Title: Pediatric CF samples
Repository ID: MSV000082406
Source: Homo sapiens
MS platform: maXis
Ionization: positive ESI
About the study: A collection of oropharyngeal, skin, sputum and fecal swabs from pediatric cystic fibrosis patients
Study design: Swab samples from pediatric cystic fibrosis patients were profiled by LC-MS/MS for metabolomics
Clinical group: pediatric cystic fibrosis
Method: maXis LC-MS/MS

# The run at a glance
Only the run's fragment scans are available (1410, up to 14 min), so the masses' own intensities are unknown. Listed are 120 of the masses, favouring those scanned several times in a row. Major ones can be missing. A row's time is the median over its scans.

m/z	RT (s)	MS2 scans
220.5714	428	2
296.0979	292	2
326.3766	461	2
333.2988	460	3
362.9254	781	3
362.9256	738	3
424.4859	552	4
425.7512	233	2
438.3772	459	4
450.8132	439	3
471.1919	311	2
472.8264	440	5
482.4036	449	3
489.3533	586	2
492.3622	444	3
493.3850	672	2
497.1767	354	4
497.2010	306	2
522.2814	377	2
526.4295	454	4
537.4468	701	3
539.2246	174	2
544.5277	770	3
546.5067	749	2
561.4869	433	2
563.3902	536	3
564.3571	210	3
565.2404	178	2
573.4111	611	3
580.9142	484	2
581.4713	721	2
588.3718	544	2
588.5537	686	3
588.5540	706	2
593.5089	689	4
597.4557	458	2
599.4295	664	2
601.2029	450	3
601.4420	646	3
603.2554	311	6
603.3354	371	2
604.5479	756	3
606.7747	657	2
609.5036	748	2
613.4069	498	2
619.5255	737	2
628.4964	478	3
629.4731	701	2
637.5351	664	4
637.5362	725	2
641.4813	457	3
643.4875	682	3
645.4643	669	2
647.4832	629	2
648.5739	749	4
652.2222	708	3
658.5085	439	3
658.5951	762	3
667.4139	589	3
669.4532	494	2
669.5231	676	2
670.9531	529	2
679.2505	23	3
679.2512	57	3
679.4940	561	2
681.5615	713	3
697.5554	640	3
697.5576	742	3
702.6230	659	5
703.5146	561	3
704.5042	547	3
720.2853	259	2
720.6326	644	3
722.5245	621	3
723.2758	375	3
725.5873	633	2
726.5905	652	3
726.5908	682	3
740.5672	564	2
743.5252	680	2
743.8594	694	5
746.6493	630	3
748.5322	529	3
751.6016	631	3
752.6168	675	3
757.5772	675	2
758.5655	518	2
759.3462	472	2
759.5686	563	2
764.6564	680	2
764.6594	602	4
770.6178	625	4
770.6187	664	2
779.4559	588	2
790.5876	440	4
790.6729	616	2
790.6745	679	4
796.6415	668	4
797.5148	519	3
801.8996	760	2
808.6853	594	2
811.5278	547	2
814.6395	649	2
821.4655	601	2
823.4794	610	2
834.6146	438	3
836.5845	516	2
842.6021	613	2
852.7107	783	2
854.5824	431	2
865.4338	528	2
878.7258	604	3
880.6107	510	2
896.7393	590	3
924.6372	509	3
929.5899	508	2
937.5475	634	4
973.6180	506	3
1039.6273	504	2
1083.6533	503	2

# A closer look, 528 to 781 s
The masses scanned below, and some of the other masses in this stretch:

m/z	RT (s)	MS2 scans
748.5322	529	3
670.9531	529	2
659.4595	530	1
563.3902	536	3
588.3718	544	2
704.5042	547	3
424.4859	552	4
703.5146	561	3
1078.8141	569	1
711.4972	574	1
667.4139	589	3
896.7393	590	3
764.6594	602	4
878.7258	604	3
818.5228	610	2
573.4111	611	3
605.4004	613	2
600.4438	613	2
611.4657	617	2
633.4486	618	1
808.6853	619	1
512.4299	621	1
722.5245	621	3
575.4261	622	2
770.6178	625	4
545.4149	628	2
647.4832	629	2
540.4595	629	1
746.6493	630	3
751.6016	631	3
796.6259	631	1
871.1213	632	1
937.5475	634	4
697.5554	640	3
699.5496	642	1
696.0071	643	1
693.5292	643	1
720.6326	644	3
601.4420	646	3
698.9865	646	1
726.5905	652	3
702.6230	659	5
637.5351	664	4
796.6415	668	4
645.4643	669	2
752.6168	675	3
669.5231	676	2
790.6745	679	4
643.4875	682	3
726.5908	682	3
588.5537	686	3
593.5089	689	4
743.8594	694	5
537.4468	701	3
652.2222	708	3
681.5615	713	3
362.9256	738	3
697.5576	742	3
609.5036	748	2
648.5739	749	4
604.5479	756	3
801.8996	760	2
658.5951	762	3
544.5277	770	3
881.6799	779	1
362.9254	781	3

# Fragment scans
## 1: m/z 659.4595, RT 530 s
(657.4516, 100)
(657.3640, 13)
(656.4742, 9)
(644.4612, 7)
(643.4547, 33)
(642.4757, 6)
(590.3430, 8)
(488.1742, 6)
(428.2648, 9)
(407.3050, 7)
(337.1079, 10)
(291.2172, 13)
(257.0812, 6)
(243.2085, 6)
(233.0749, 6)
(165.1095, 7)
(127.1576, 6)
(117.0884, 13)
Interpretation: Formula: undetermined. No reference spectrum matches.

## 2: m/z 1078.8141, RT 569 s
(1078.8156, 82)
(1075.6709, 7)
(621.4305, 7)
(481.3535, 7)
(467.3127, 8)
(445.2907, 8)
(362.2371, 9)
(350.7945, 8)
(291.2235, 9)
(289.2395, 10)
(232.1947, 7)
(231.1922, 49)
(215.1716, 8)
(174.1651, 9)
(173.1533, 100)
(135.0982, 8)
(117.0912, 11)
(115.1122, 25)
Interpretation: Fragments with one fitting formula: 173.1533 C10H21O2+, 117.0912 C6H13O2+, 115.1122 C7H15O+. Formula: undetermined. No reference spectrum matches.

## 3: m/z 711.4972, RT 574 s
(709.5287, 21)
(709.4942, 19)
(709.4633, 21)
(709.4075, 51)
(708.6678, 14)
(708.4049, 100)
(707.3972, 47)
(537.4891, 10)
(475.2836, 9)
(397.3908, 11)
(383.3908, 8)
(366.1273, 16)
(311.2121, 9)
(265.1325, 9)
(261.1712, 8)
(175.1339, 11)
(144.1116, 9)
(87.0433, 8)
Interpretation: Fragments with one fitting formula: 87.0433 C4H7O2+. Formula: undetermined. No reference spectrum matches.

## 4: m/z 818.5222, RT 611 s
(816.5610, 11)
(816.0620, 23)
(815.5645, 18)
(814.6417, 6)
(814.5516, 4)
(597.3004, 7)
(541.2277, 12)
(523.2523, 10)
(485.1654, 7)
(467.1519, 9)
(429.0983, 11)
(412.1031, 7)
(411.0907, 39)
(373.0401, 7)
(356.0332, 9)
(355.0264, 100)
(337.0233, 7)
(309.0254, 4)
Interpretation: Ion formula probably C42H76NO14+. This ion alone may not settle the call.

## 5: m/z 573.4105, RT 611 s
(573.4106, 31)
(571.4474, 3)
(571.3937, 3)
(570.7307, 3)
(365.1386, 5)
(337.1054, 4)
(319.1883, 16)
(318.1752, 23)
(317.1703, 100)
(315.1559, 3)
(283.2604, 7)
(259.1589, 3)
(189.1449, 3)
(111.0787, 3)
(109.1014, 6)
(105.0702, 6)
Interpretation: Ion C33H58NaO6+, likely [M+Na]+ of C33H58O6; structure open. (p = 0.75).
Assigned peaks: m/z 105.0702 C8H9+; m/z 109.1014 C8H13+; m/z 317.1703 C17H26NaO4+; m/z 573.4106 precursor

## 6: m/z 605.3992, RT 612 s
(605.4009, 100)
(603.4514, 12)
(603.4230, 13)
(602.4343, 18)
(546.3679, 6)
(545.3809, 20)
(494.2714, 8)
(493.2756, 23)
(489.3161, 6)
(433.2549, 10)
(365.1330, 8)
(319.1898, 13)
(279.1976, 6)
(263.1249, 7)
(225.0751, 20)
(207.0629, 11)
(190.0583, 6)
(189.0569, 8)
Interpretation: Ion formula probably C33H58NaO8+. This ion alone may not settle the call.

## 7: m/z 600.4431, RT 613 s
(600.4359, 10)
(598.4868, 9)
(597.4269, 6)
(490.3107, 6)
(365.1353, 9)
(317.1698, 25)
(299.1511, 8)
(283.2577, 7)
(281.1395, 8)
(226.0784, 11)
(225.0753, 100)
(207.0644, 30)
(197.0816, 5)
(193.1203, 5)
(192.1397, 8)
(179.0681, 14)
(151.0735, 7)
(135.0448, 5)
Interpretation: Ion C33H62NO8+, likely [M+NH4]+ of C33H58O8; structure open. This scan alone may not settle the call. (p = 0.76).
Assigned peaks: m/z 207.0644 C11H11O4+; m/z 225.0753 C11H13O5+

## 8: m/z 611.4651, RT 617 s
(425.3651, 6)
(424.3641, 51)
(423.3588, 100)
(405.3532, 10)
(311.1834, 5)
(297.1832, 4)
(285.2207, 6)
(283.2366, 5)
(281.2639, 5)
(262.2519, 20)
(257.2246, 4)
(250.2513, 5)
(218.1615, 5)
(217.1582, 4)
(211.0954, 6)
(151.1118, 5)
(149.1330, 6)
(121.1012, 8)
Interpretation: The ion is C39H63O5+. This scan alone may not settle the call. (p = 0.93).
Assigned peaks: m/z 121.1012 C9H13+; m/z 149.1330 C11H17+; m/z 151.1118 C10H15O+; m/z 211.0954 C11H15O4+; m/z 217.1582 C15H21O+; m/z 257.2246 C19H29+; m/z 285.2207 C20H29O+; m/z 297.1832 C20H25O2+; m/z 311.1834 C17H27O5+; m/z 423.3588 C30H47O+ loss of C9H16O4

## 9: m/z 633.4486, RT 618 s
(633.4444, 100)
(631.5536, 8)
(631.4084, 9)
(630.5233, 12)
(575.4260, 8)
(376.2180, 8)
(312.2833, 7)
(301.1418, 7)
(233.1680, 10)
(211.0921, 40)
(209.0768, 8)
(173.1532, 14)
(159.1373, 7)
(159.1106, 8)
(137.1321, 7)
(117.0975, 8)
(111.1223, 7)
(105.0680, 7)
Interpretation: Ion formula probably C39H62NaO5+. This ion alone may not settle the call.

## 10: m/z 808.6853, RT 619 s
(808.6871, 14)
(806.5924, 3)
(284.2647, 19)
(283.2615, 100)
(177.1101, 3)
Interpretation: [M+NH4]+ of C45H90O10; a weak lead is CCCCCCCCCCCCCCCC(=O)OCCOCCOCCOCCOCCOCCOCCOCCOCCCCCCCCCCCCC or something close to it. This scan alone may not settle the call. (p = 0.70).
Assigned peaks: m/z 283.2615 C18H35O2+; m/z 808.6871 precursor

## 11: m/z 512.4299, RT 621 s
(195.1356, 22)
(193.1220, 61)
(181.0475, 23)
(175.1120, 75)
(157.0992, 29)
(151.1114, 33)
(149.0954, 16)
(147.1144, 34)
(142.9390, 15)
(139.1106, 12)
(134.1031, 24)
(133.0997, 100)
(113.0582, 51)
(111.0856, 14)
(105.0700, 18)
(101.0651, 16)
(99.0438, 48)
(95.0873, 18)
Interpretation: Ion formula probably C30H58NO5+. This scan alone may not settle the call.

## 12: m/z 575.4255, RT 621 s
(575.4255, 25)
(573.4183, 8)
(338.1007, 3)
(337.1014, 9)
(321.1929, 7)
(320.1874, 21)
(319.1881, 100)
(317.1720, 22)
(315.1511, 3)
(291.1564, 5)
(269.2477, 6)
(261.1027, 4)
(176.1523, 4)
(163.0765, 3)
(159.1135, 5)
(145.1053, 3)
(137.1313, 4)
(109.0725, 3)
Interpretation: Ion formula probably C33H60NaO6+. (p = 0.54).
Assigned peaks: m/z 269.2477 C17H33O2+; m/z 291.1564 C15H24NaO4+; m/z 317.1720 C17H26NaO4+; m/z 319.1881 C17H28NaO4+

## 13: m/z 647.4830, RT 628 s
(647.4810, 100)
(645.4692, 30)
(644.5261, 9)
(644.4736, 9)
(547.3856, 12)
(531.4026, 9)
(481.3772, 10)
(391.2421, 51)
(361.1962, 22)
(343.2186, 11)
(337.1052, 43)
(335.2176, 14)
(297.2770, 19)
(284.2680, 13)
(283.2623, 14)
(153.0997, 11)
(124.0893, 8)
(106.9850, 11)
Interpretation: Formula: undetermined. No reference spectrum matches.

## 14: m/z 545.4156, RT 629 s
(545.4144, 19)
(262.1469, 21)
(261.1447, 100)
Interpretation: Ion formula probably C32H58NaO5+. (p = 0.80).
Assigned peaks: m/z 261.1447 C14H22NaO3+; m/z 545.4144 precursor

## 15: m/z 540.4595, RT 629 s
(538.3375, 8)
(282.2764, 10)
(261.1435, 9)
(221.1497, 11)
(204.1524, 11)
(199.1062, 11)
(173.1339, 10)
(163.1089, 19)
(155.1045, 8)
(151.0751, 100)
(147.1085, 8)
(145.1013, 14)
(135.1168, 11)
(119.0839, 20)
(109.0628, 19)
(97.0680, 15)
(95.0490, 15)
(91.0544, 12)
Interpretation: Ion formula probably C32H62NO5+. This ion alone may not settle the call. (p = 0.78).
Assigned peaks: m/z 91.0544 C7H7+; m/z 95.0490 C6H7O+; m/z 135.1168 C10H15+; m/z 145.1013 C11H13+; m/z 151.0751 C9H11O2+

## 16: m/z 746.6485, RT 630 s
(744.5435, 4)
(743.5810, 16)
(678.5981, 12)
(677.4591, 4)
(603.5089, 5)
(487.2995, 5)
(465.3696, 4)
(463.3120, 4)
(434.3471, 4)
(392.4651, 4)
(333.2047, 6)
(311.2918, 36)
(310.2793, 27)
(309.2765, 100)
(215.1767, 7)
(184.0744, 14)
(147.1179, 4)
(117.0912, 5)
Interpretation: Ion formula probably C43H88NO8+. This ion alone may not settle the call. (p = 0.54).
Assigned peaks: m/z 117.0912 C6H13O2+; m/z 309.2765 C20H37O2+; m/z 333.2047 C20H29O4+; m/z 678.5981 C42H80NO5+

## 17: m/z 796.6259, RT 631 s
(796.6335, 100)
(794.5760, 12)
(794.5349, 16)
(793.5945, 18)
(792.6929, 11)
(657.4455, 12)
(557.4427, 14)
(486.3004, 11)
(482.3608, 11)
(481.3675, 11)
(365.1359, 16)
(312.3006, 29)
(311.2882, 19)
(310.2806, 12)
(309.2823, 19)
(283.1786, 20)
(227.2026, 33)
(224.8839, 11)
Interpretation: Ion formula probably C46H86NO9+. This ion alone may not settle the call.

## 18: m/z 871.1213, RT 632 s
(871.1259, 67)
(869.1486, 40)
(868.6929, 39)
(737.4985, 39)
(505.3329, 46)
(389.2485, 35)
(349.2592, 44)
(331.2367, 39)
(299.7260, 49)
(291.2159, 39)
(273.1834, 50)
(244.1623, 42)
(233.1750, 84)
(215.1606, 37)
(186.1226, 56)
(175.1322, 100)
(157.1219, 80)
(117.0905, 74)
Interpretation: Fragments with one fitting formula: 157.1219 C9H17O2+. Formula: undetermined. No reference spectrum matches.

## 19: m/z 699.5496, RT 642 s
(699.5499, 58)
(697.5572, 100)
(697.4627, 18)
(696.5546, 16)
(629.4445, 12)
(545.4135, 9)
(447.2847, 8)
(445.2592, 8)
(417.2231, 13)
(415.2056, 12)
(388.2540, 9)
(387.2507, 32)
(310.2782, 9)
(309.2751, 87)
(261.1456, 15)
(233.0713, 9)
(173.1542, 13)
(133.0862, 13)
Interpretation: Fragments with one fitting formula: 133.0862 C6H13O3+. Formula: undetermined. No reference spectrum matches.

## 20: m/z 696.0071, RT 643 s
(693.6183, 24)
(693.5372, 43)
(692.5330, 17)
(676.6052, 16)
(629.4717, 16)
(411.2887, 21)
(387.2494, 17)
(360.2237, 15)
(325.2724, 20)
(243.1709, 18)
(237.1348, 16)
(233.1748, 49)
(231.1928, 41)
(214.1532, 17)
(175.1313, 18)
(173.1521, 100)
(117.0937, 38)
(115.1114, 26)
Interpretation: Fragments with one fitting formula: 115.1114 C7H15O+. Formula: undetermined. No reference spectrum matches.

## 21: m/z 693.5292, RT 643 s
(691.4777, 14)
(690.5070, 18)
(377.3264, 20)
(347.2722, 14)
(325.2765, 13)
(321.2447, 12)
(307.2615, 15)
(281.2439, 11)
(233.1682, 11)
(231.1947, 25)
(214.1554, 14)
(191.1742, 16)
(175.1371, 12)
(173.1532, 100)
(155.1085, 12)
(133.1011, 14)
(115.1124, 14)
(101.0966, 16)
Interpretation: Fragments with one fitting formula: 173.1532 C10H21O2+, 133.1011 C10H13+, 101.0966 C6H13O+. Formula: undetermined. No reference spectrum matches.

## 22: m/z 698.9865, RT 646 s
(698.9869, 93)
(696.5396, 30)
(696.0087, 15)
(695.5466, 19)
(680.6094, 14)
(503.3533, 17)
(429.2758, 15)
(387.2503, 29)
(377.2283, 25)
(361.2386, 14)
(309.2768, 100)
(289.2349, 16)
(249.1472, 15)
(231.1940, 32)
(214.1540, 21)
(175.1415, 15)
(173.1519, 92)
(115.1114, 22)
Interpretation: Fragments with one fitting formula: 115.1114 C7H15O+. Formula: undetermined. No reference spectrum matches.

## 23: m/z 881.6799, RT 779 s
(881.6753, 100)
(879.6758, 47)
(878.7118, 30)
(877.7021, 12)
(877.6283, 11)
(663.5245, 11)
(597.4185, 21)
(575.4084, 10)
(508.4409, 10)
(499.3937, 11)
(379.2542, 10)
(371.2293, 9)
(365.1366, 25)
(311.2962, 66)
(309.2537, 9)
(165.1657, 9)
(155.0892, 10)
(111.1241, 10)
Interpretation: Formula: undetermined. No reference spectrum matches.

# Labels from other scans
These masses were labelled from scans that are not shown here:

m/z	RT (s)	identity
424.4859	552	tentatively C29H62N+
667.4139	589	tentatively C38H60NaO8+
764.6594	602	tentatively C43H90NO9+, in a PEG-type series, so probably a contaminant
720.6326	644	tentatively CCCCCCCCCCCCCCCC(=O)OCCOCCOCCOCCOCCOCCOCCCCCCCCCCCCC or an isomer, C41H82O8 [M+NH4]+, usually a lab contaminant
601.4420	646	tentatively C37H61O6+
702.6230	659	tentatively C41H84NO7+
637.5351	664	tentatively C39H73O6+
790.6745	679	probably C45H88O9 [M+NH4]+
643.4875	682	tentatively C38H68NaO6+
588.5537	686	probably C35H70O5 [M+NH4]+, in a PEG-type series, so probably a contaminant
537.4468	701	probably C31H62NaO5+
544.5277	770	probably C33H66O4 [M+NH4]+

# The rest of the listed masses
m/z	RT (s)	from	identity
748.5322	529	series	probably a PEG-type polymer or detergent, in a series with steps of C2H4O
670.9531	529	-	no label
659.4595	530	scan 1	no label
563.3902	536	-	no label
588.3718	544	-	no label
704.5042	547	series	probably a PEG-type polymer or detergent, in a series with steps of C2H4O
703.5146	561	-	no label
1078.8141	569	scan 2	no label
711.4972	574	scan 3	no label
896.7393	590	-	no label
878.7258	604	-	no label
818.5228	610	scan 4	tentatively C42H76NO14+
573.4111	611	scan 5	probably C33H58O6 [M+Na]+
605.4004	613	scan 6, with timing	probably [M+Na]+ of the molecule that gives 600.4438 (C33H58O8)
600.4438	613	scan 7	probably C33H58O8 [M+NH4]+
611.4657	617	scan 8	probably C39H63O5+
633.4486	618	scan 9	tentatively C39H62NaO5+
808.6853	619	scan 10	tentatively CCCCCCCCCCCCCCCC(=O)OCCOCCOCCOCCOCCOCCOCCOCCOCCCCCCCCCCCCC or an isomer, C45H90O10 [M+NH4]+, usually a lab contaminant
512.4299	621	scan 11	tentatively C30H58NO5+
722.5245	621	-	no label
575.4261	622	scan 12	tentatively C33H60NaO6+
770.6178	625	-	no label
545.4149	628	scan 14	tentatively C32H58NaO5+
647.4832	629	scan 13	no label
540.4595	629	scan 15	tentatively C32H62NO5+
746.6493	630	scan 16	tentatively C43H88NO8+
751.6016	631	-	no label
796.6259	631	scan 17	tentatively C46H86NO9+
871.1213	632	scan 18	no label
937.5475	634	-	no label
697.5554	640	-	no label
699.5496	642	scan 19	no label
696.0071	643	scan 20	no label
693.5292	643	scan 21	no label
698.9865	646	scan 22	no label
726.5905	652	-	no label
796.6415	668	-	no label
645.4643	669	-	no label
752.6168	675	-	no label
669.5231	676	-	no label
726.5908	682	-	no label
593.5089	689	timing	probably [M+Na]+ of the molecule that gives 588.5537 (C35H70O5), in a PEG-type series, so probably a contaminant
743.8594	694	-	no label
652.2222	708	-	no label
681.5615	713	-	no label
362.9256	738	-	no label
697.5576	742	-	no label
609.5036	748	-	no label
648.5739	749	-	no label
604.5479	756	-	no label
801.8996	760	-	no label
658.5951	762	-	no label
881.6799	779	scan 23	no label
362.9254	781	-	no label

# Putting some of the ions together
- At 613 s, 2 masses probably come from one molecule, C33H58O8: 600.4438 [M+NH4]+ and 605.4004 [M+Na]+.
- At 686 s, 2 masses probably come from one molecule, C35H70O5, in a PEG-type series, so probably a contaminant: 588.5537 [M+NH4]+ and 593.5089 [M+Na]+.